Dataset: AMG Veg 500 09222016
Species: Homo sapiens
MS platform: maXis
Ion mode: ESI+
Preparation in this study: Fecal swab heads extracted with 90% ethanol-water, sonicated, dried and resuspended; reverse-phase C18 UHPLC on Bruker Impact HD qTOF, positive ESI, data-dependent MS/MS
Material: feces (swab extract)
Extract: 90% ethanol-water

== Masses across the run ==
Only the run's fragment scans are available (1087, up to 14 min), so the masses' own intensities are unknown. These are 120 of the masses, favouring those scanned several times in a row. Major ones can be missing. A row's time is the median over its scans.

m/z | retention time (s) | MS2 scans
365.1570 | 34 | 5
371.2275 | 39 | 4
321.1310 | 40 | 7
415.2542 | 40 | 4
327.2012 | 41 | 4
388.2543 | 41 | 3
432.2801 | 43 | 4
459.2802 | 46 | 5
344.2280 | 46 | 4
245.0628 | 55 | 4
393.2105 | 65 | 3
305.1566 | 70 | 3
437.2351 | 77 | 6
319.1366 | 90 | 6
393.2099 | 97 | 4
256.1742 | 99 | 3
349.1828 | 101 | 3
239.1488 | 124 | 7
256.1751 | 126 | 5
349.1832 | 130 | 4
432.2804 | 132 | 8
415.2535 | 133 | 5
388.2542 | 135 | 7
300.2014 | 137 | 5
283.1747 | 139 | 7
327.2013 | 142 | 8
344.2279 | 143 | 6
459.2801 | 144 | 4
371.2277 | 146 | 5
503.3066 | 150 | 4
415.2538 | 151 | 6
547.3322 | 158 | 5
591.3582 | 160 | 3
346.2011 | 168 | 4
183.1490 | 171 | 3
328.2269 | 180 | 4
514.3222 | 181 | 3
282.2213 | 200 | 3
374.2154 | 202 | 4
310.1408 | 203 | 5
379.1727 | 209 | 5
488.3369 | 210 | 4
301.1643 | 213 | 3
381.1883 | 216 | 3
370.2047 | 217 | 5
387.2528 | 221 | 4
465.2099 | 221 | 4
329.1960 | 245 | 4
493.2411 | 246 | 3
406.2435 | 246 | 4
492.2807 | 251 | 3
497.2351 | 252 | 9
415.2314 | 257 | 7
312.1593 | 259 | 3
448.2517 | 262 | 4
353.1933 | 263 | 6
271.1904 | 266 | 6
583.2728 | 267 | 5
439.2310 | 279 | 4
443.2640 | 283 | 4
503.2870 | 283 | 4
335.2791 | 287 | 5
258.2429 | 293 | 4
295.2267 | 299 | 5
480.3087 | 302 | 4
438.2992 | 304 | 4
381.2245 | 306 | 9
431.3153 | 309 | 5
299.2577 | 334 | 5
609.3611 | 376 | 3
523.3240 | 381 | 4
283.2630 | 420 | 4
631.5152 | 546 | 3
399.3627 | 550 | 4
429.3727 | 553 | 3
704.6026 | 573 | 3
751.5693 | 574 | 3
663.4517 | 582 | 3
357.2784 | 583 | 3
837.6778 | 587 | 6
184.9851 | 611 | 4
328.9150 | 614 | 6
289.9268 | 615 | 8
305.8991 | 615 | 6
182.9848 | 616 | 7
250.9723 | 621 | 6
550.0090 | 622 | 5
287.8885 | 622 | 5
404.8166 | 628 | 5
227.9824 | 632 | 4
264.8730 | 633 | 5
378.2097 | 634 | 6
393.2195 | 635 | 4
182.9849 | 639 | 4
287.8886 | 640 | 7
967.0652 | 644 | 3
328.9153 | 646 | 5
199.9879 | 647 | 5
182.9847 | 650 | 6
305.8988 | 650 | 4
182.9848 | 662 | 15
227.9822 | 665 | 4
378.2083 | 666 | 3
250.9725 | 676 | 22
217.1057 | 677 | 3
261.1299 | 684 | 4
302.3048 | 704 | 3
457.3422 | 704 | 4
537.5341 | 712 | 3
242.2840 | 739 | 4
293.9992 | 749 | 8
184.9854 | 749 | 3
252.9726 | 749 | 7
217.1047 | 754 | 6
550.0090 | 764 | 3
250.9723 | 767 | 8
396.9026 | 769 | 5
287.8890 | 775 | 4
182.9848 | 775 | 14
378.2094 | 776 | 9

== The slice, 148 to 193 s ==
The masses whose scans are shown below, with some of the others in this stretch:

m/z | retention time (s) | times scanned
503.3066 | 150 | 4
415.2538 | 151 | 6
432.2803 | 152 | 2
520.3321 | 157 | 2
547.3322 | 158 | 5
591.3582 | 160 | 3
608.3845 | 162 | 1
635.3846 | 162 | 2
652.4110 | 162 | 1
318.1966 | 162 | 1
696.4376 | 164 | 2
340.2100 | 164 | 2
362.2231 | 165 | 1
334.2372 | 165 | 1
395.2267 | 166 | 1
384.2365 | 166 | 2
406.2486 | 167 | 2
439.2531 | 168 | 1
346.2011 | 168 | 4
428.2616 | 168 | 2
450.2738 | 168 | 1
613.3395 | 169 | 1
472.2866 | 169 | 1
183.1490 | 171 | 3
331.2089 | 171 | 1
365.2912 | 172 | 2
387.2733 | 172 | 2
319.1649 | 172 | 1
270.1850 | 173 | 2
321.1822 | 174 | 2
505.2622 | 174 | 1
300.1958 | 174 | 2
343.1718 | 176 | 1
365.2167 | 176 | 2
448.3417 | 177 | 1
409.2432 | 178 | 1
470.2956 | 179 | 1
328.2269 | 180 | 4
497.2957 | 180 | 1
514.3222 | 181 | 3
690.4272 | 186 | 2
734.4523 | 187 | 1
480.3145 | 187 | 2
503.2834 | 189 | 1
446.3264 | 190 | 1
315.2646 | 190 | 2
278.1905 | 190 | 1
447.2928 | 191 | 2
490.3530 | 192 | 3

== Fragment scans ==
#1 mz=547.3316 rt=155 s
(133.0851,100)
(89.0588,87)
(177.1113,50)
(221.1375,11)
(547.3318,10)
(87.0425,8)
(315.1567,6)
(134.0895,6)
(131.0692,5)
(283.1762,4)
[M+H]+ of C24H50O13, probably dodecaethylene glycol, OCCOCCOCCOCCOCCOCCOCCOCCOCCOCCOCCOCCO. Estimated probability 0.70.
Annotated peaks:
- m/z 89.0588 C4H9O2+ from *CCOCCO
- m/z 131.0692 C6H11O3+
- m/z 133.0851 C6H13O3+ from *CCOCCOCCO
- m/z 177.1113 C8H17O4+ from *CCOCCOCCOCCO
- m/z 221.1375 C10H21O5+ from *CCOCCOCCOCCOCCO
- m/z 547.3318 C24H51O13+ precursor
Structure candidates for C24H50O13 [M+H]+, most likely first:
- dodecaethylene glycol, OCCOCCOCCOCCOCCOCCOCCOCCOCCOCCOCCOCCO (0.70)
- other (0.30)

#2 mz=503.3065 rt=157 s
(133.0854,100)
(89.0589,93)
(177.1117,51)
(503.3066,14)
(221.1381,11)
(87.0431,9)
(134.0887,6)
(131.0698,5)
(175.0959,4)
undecaethylene glycol, C22H46O12, [M+H]+, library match (level 2). SMILES OCCOCCOCCOCCOCCOCCOCCOCCOCCOCCOCCO.
Annotated peaks:
- m/z 87.0431 C4H7O2+
- m/z 89.0589 C4H9O2+ from *CCOCCO
- m/z 131.0698 C6H11O3+
- m/z 133.0854 C6H13O3+ from *CCOCCOCCO
- m/z 175.0959 C8H15O4+
- m/z 177.1117 C8H17O4+ from *CCOCCOCCOCCO
- m/z 221.1381 C10H21O5+ from *CCOCCOCCOCCOCCO
- m/z 503.3066 C22H47O12+ precursor

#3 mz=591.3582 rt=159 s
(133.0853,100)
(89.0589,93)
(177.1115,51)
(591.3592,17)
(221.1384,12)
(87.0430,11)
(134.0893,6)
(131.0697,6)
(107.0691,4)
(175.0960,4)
[M+H]+, C26H54O14, OCCOCCOCCOCCOCCOCCOCCOCCOCCOCCOCCOCCOCCO, HO-PEG13-OH [level 2].
Annotated peaks:
- m/z 87.0430 C4H7O2+
- m/z 89.0589 C4H9O2+ from *CCOCCO
- m/z 131.0697 C6H11O3+
- m/z 133.0853 C6H13O3+ from *CCOCCOCCO
- m/z 175.0960 C8H15O4+
- m/z 177.1115 C8H17O4+ from *CCOCCOCCOCCO
- m/z 591.3592 C26H55O14+ precursor

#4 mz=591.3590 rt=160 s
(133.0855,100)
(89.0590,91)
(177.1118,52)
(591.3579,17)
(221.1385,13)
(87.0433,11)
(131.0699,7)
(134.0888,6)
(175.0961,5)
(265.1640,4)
Level 2: HO-PEG13-OH | C26H54O14 | [M+H]+ | OCCOCCOCCOCCOCCOCCOCCOCCOCCOCCOCCOCCOCCO.
Annotated peaks:
- m/z 87.0433 C4H7O2+
- m/z 89.0590 C4H9O2+ from *CCOCCO
- m/z 131.0699 C6H11O3+
- m/z 133.0855 C6H13O3+ from *CCOCCOCCO
- m/z 175.0961 C8H15O4+
- m/z 177.1118 C8H17O4+ from *CCOCCOCCOCCO
- m/z 265.1640 C12H25O6+ from *CCOCCOCCOCCOCCOCCO
- m/z 591.3579 C26H55O14+ precursor

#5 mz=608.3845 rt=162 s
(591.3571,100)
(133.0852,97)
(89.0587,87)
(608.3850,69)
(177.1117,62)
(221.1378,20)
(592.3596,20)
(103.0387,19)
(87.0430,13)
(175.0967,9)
Elutes with scan 3, and together they fit one molecule, C26H54O14, as [M+H]+ there and [M+NH4]+ here. [M+NH4]+ of C26H54O14, probably HO-PEG13-OH, OCCOCCOCCOCCOCCOCCOCCOCCOCCOCCOCCOCCOCCO. Estimated probability 0.86.
Annotated peaks:
- m/z 87.0430 C4H7O2+
- m/z 89.0587 C4H9O2+ from *CCOCCO
- m/z 103.0387 C4H7O3+
- m/z 133.0852 C6H13O3+ from *CCOCCOCCO
- m/z 177.1117 C8H17O4+ from *CCOCCOCCOCCO
- m/z 221.1378 C10H21O5+ from *CCOCCOCCOCCOCCO
- m/z 591.3571 C26H55O14+ (NH3 lost)
- m/z 608.3850 C26H58NO14+ precursor
Structure candidates for C26H54O14 [M+NH4]+, most likely first:
- HO-PEG13-OH, OCCOCCOCCOCCOCCOCCOCCOCCOCCOCCOCCOCCOCCO (0.86)
- other (0.14)

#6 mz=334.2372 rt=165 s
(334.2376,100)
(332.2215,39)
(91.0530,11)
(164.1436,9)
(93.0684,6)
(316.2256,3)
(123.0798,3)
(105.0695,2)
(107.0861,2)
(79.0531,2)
Ion formula C20H32NO3+; adduct and structure open.

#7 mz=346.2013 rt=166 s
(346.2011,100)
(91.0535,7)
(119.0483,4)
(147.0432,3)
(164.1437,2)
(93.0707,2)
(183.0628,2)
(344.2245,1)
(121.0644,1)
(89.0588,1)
Ion formula C20H28NO4+; adduct and structure open. Estimated probability 0.97.
Annotated peaks:
- m/z 91.0535 C7H7+
- m/z 119.0483 C8H7O+
- m/z 121.0644 C8H9O+
- m/z 147.0432 C9H7O2+ (C11H21NO2 lost)
- m/z 346.2011 C20H28NO4+ precursor

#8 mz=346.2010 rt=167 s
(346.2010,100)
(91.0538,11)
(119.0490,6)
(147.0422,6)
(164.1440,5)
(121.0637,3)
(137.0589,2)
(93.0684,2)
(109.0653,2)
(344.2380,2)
Ion formula C20H28NO4+; adduct and structure open. Estimated probability 0.97.
Annotated peaks:
- m/z 91.0538 C7H7+
- m/z 93.0684 C7H9+
- m/z 119.0490 C8H7O+
- m/z 121.0637 C8H9O+
- m/z 137.0589 C8H9O2+
- m/z 346.2010 C20H28NO4+ precursor

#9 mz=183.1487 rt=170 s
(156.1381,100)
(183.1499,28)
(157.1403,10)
Ion C10H19N2O+, likely [M+H]+ of C10H18N2O; structure open. Estimated probability 0.96.
Annotated peaks:
- m/z 156.1381 C9H18NO+ (HCN lost)
- m/z 183.1499 C10H19N2O+ precursor

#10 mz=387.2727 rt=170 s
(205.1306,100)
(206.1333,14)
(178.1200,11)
Elutes with scan 9, and the two masses fit one molecule, C10H18N2O, as [M+H]+ there and [2M+Na]+ here. The ion is then C20H36N4NaO2+.
Annotated peaks:
- m/z 178.1200 C9H17NNaO+
- m/z 205.1306 C10H18N2NaO+ (C10H18N2O lost)

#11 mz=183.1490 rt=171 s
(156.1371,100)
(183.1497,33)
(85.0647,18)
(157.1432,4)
Ion C10H19N2O+, likely [M+H]+ of C10H18N2O; structure open. Estimated probability 0.96.
Annotated peaks:
- m/z 85.0647 C5H9O+ (C5H10N2 lost)
- m/z 156.1371 C9H18NO+ (HCN lost)
- m/z 183.1497 C10H19N2O+ precursor

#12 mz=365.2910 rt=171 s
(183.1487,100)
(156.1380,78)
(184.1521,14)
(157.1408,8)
Elutes with scan 9, and the two masses fit one molecule, C10H18N2O, as [M+H]+ there and [2M+H]+ here. The ion is then C20H37N4O2+.
Annotated peaks:
- m/z 156.1380 C9H18NO+
- m/z 183.1487 C10H19N2O+ (C10H18N2O lost)

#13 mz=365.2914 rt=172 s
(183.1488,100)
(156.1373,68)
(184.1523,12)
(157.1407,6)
Appears at about the same time as scan 9, and the two masses fit one molecule, C10H18N2O, as [M+H]+ there and [2M+H]+ here. So this ion is probably C20H37N4O2+.
Annotated peaks:
- m/z 156.1373 C9H18NO+
- m/z 183.1488 C10H19N2O+ (C10H18N2O lost)

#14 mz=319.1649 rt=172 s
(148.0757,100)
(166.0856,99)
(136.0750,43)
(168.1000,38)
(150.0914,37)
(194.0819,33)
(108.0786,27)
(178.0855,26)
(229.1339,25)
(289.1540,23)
Ion C17H23N2O4+, likely [M+H]+ of C17H22N2O4; structure open. Estimated probability 0.78.
Annotated peaks:
- m/z 136.0750 C8H10NO+ (C9H13NO3 lost)
- m/z 148.0757 C9H10NO+ (C8H13NO3 lost)
- m/z 150.0914 C9H12NO+ (C8H11NO3 lost)
- m/z 166.0856 C9H12NO2+ (C8H11NO2 lost)
- m/z 178.0855 C10H12NO2+ (C7H11NO2 lost)
- m/z 289.1540 C16H21N2O3+ (CH2O lost)

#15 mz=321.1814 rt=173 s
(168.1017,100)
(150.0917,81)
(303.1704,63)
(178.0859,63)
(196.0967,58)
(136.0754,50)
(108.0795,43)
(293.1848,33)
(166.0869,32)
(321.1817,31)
Ion C17H25N2O4+, likely [M+H]+ of C17H24N2O4; structure open. Estimated probability 0.88.
Annotated peaks:
- m/z 108.0795 C7H10N+
- m/z 136.0754 C8H10NO+ (C9H15NO3 lost)
- m/z 168.1017 C9H14NO2+ (C8H11NO2 lost)
- m/z 178.0859 C10H12NO2+ (C7H13NO2 lost)
- m/z 196.0967 C10H14NO3+ (C7H11NO lost)
- m/z 293.1848 C16H25N2O3+ (CO lost)
- m/z 321.1817 C17H25N2O4+ precursor

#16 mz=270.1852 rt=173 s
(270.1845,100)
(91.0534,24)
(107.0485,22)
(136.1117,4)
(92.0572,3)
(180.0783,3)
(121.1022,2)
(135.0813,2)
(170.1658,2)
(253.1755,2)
Ion C18H24NO+, likely [M+H]+ of C18H23NO; structure open. Estimated probability 0.92.
Annotated peaks:
- m/z 91.0534 C7H7+ (C11H17NO lost)
- m/z 107.0485 C7H7O+ (C11H17N lost)
- m/z 136.1117 C9H14N+ (C9H10O lost)
- m/z 270.1845 C18H24NO+ precursor
Structure candidates for C18H23NO [M+H]+, most likely first:
- Dextrofemine, CC(COc1ccccc1)NC(C)Cc1ccccc1 (0.07)
- 4-[3-(1-phenylpropan-2-ylamino)propyl]phenol, CC(Cc1ccccc1)NCCCc1ccc(O)cc1 (0.06)
- other (0.87)

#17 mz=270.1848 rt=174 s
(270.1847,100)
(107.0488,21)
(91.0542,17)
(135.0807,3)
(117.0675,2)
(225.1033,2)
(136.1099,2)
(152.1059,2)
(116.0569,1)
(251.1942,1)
Ion formula C18H24NO+; adduct and structure open. Estimated probability 0.99. Class: Benzene and substituted derivatives.
Annotated peaks:
- m/z 91.0542 C7H7+ (C11H17NO lost)
- m/z 107.0488 C7H7O+ (C11H17N lost)
- m/z 135.0807 C9H11O+ (C9H13N lost)
- m/z 152.1059 C9H14NO+ (C9H10 lost)
- m/z 270.1847 C18H24NO+ precursor

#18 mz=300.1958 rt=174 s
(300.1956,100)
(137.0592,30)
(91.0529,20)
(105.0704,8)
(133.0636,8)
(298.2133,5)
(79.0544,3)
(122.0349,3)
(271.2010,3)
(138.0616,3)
Ion formula C19H26NO2+; adduct and structure open. Estimated probability 0.97.
Annotated peaks:
- m/z 79.0544 C6H7+
- m/z 91.0529 C7H7+
- m/z 133.0636 C9H9O+ (C10H17NO lost)
- m/z 137.0592 C8H9O2+ (C11H17N lost)
- m/z 300.1956 C19H26NO2+ precursor

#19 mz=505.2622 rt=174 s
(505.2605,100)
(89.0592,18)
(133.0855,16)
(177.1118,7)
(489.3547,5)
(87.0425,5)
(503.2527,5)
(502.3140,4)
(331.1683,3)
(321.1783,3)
Best ion formula, uncertain: C22H42NaO11+. The call may need more than this one scan.

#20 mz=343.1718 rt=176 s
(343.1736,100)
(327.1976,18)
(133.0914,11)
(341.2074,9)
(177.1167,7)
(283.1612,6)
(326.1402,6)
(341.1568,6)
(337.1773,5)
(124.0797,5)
No formula scored well. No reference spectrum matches.

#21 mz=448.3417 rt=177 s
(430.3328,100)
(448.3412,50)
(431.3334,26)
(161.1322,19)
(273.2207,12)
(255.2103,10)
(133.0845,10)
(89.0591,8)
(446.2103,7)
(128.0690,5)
Ion formula C27H46NO4+; adduct and structure open.

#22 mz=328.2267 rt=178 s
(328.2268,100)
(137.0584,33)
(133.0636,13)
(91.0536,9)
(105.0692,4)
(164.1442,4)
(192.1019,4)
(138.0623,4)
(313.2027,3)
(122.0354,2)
Best ion formula, uncertain: C21H30NO2+. Estimated probability 0.65.
Annotated peaks:
- m/z 91.0536 C7H7+
- m/z 105.0692 C8H9+
- m/z 133.0636 C9H9O+ (C12H21NO lost)
- m/z 137.0584 C8H9O2+ (C13H21N lost)
- m/z 192.1019 C11H14NO2+ (C10H16 lost)
- m/z 328.2268 C21H30NO2+ precursor

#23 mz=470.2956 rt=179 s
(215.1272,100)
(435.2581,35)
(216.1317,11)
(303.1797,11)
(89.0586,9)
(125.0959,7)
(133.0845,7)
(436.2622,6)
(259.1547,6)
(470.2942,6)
Ion C21H44NO10+, likely [M+NH4]+ of C21H40O10; structure open. Estimated probability 0.93.
Annotated peaks:
- m/z 89.0586 C4H9O2+
- m/z 125.0959 C8H13O+
- m/z 133.0845 C6H13O3+
- m/z 215.1272 C11H19O4+
- m/z 435.2581 C21H39O9+ (H2O + NH3 lost)
- m/z 470.2942 C21H44NO10+ precursor
Structure candidates for C21H40O10 [M+NH4]+, most likely first:
- O=C(O)CCCCCCCC(=O)OCCOCCOCCOCCOCCOCCO (in silico) (0.17)
- other (0.83)

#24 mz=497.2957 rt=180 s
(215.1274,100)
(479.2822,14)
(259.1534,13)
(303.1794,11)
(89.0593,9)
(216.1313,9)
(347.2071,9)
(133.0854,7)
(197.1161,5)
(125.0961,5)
Ion C23H45O11+, likely [M+H]+ of C23H44O11; structure open. Estimated probability 0.84.
Annotated peaks:
- m/z 89.0593 C4H9O2+
- m/z 125.0961 C8H13O+
- m/z 133.0854 C6H13O3+
- m/z 197.1161 C11H17O3+
- m/z 215.1274 C11H19O4+
- m/z 259.1534 C13H23O5+
- m/z 303.1794 C15H27O6+ (C8H18O5 lost)
- m/z 479.2822 C23H43O10+ (H2O lost)
Structure candidates for C23H44O11 [M+H]+, most likely first:
- O=C(CCCCCCCC(=O)OCCOCCOCCOCCO)OCCOCCOCCO (in silico) (0.08)
- O=C(O)CCCCCCCC(=O)OCCOCCOCCOCCOCCOCCOCCO (in silico) (0.05)
- other (0.87)

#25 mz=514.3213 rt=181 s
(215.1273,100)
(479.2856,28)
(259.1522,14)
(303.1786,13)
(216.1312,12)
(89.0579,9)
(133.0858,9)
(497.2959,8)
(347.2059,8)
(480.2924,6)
Appears at about the same time as scan 24, and together they fit one molecule, C23H44O11, as [M+H]+ there and [M+NH4]+ here. The ion is then C23H48NO11+.
Annotated peaks:
- m/z 133.0858 C6H13O3+
- m/z 215.1273 C11H19O4+
- m/z 259.1522 C13H23O5+
Structure candidates for C23H44O11 [M+NH4]+, most likely first:
- O=C(O)CCCCCCCC(=O)OCCOCCOCCOCCOCCOCCOCCO (in silico) (0.16)
- other (0.84)

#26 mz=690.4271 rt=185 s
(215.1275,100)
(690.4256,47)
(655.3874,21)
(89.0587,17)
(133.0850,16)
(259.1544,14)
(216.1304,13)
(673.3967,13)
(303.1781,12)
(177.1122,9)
Ion C31H64NO15+, likely [M+NH4]+ of C31H60O15; structure open. Estimated probability 0.93.
Annotated peaks:
- m/z 89.0587 C4H9O2+
- m/z 133.0850 C6H13O3+
- m/z 177.1122 C8H17O4+
- m/z 215.1275 C11H19O4+
- m/z 259.1544 C16H21NO2+•
- m/z 303.1781 C15H27O6+
- m/z 655.3874 C31H59O14+ (H2O + NH3 lost)
- m/z 673.3967 C31H61O15+ (NH3 lost)
- m/z 690.4256 C31H64NO15+ precursor
Structure candidates for C31H60O15 [M+NH4]+, most likely first:
- O=C(O)CCCCCCCC(=O)OCCOCCOCCOCCOCCOCCOCCOCCOCCOCCOCCO (in silico) (0.19)
- other (0.81)

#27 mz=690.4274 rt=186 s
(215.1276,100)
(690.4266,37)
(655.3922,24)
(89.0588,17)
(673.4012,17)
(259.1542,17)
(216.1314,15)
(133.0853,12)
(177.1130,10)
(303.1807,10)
Ion C31H64NO15+, likely [M+NH4]+ of C31H60O15; structure open. Estimated probability 0.93.
Annotated peaks:
- m/z 89.0588 C4H9O2+
- m/z 133.0853 C6H13O3+
- m/z 177.1130 C11H15NO+•
- m/z 215.1276 C11H19O4+
- m/z 690.4266 C31H64NO15+ precursor
Structure candidates for C31H60O15 [M+NH4]+, most likely first:
- O=C(O)CCCCCCCC(=O)OCCOCCOCCOCCOCCOCCOCCOCCOCCOCCOCCO (in silico) (0.19)
- other (0.81)

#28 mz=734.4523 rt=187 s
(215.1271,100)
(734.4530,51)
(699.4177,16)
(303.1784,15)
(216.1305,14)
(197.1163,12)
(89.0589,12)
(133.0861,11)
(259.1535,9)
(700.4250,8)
Ion C33H68NO16+, likely [M+NH4]+ of C33H64O16; structure open. Estimated probability 0.92.
Annotated peaks:
- m/z 89.0589 C4H9O2+
- m/z 133.0861 C6H13O3+
- m/z 197.1163 C11H17O3+
- m/z 215.1271 C11H19O4+
- m/z 259.1535 C13H23O5+
- m/z 303.1784 C15H27O6+
- m/z 734.4530 C33H68NO16+ precursor
Structure candidates for C33H64O16 [M+NH4]+, most likely first:
- O=C(O)CCCCCCCC(=O)OCCOCCOCCOCCOCCOCCOCCOCCOCCOCCOCCOCCO (in silico) (0.19)
- other (0.81)

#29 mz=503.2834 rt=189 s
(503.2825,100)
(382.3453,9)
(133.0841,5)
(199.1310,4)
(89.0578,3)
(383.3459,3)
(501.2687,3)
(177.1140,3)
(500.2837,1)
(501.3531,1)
No formula scored well. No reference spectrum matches.

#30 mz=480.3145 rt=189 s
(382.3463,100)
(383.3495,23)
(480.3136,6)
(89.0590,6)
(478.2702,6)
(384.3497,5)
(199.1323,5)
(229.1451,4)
Ion C27H46NO4S+, likely [M+H]+ of C27H45NO4S; structure open. A better scan would help confirm this. Estimated probability 0.74.
Annotated peaks:
- m/z 199.1323 C11H19O3+
- m/z 382.3463 C27H44N+ (H2O4S lost)
- m/z 480.3136 C27H46NO4S+ precursor

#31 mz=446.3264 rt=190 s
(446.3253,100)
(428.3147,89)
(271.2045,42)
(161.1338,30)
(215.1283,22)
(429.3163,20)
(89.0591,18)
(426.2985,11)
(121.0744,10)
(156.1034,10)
Ion formula C27H44NO4+; adduct and structure open. Estimated probability 1.00. Class: Steroids and steroid derivatives.
Annotated peaks:
- m/z 271.2045 C19H27O+ (C8H17NO3 lost)
- m/z 428.3147 C27H42NO3+ (H2O lost)
- m/z 446.3253 C27H44NO4+ precursor

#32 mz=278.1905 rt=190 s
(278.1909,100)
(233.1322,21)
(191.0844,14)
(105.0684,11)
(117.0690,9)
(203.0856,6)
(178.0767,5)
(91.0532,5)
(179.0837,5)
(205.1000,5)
Losses from the precursor: C2H7N to 233.1322. Small ions: 117.0690 C9H9+, 91.0532 C7H7+. Possible markers: 91.0532 (benzyl or tropylium). No formula scored well. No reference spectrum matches.

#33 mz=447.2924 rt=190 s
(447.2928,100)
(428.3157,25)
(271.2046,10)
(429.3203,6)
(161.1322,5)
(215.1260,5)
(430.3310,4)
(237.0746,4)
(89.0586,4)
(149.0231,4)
Best ion formula, uncertain: C21H44NaO8+. Another ion of the same compound would help confirm this.

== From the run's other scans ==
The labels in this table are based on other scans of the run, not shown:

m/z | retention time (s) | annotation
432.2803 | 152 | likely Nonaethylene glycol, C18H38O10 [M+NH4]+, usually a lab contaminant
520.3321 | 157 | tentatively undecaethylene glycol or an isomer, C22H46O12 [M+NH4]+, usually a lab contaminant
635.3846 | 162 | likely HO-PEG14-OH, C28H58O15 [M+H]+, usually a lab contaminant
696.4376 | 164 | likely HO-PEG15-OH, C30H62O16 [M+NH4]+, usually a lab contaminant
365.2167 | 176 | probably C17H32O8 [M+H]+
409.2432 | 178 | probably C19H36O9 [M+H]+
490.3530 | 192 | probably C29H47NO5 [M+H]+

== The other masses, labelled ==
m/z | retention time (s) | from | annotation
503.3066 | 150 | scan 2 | putatively undecaethylene glycol, C22H46O12 [M+H]+, usually a lab contaminant
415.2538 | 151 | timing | probably [M+H]+ of the molecule that gives 432.2803 (likely Nonaethylene glycol), usually a lab contaminant
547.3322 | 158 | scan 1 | likely dodecaethylene glycol, C24H50O13 [M+H]+, usually a lab contaminant
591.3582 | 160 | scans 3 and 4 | putatively HO-PEG13-OH, C26H54O14 [M+H]+, usually a lab contaminant
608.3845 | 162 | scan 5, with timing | probably [M+NH4]+ of the molecule that gives 591.3582 (putatively HO-PEG13-OH), usually a lab contaminant
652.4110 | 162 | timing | probably [M+NH4]+ of the molecule that gives 635.3846 (likely HO-PEG14-OH), usually a lab contaminant
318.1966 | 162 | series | probably a PEG-type polymer or detergent, one of a series with steps of C2H4O
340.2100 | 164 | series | probably a PEG-type polymer or detergent, one of a series with steps of C2H4O
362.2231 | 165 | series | probably a PEG-type polymer or detergent, one of a series with steps of C2H4O
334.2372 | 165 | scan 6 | probably C20H32NO3+
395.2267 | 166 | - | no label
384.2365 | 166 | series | probably a PEG-type polymer or detergent, one of a series with steps of C2H4O
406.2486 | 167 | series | probably a PEG-type polymer or detergent, one of a series with steps of C2H4O
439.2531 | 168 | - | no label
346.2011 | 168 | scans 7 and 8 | C20H28NO4+
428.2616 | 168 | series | probably a PEG-type polymer or detergent, one of a series with steps of C2H4O
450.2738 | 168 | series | probably a PEG-type polymer or detergent, one of a series with steps of C2H4O
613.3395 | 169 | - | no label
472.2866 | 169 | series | probably a PEG-type polymer or detergent, one of a series with steps of C2H4O
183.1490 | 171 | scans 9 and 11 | probably C10H18N2O [M+H]+
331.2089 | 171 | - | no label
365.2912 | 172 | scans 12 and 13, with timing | probably [2M+H]+ of the molecule that gives 183.1490 (C10H18N2O)
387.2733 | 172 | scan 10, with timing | probably [2M+Na]+ of the molecule that gives 183.1490 (C10H18N2O)
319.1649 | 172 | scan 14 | probably C17H22N2O4 [M+H]+
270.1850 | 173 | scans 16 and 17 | probably C18H23NO [M+H]+
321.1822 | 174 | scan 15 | probably C17H24N2O4 [M+H]+
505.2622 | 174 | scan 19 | tentatively C22H42NaO11+
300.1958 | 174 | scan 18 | C19H26NO2+
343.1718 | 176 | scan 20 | no label
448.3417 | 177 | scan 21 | probably C27H46NO4+
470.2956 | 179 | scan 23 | probably C21H40O10 [M+NH4]+
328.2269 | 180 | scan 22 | tentatively C21H30NO2+
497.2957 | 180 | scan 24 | probably C23H44O11 [M+H]+
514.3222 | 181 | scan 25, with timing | probably [M+NH4]+ of the molecule that gives 497.2957 (C23H44O11)
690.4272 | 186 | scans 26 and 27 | probably C31H60O15 [M+NH4]+
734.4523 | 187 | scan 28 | probably C33H64O16 [M+NH4]+
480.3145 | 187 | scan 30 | probably C27H45NO4S [M+H]+
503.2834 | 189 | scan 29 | no label
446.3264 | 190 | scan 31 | C27H44NO4+
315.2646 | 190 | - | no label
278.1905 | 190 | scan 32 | no label
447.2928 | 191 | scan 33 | tentatively C21H44NaO8+

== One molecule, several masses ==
- At 152 s, 2 masses probably come from one molecule, likely Nonaethylene glycol (C18H38O10), usually a lab contaminant: 432.2803 [M+NH4]+ and 415.2538 [M+H]+.
- At 160 s, 2 masses probably come from one molecule, putatively HO-PEG13-OH (C26H54O14), usually a lab contaminant: 591.3582 [M+H]+ and 608.3845 [M+NH4]+.
- At 162 s, 2 masses probably come from one molecule, likely HO-PEG14-OH (C28H58O15), usually a lab contaminant: 635.3846 [M+H]+ and 652.4110 [M+NH4]+.
- At 171 s, 3 masses probably come from one molecule, C10H18N2O: 183.1490 [M+H]+, 365.2912 [2M+H]+ and 387.2733 [2M+Na]+.
- At 180 s, 2 masses probably come from one molecule, C23H44O11: 497.2957 [M+H]+ and 514.3222 [M+NH4]+.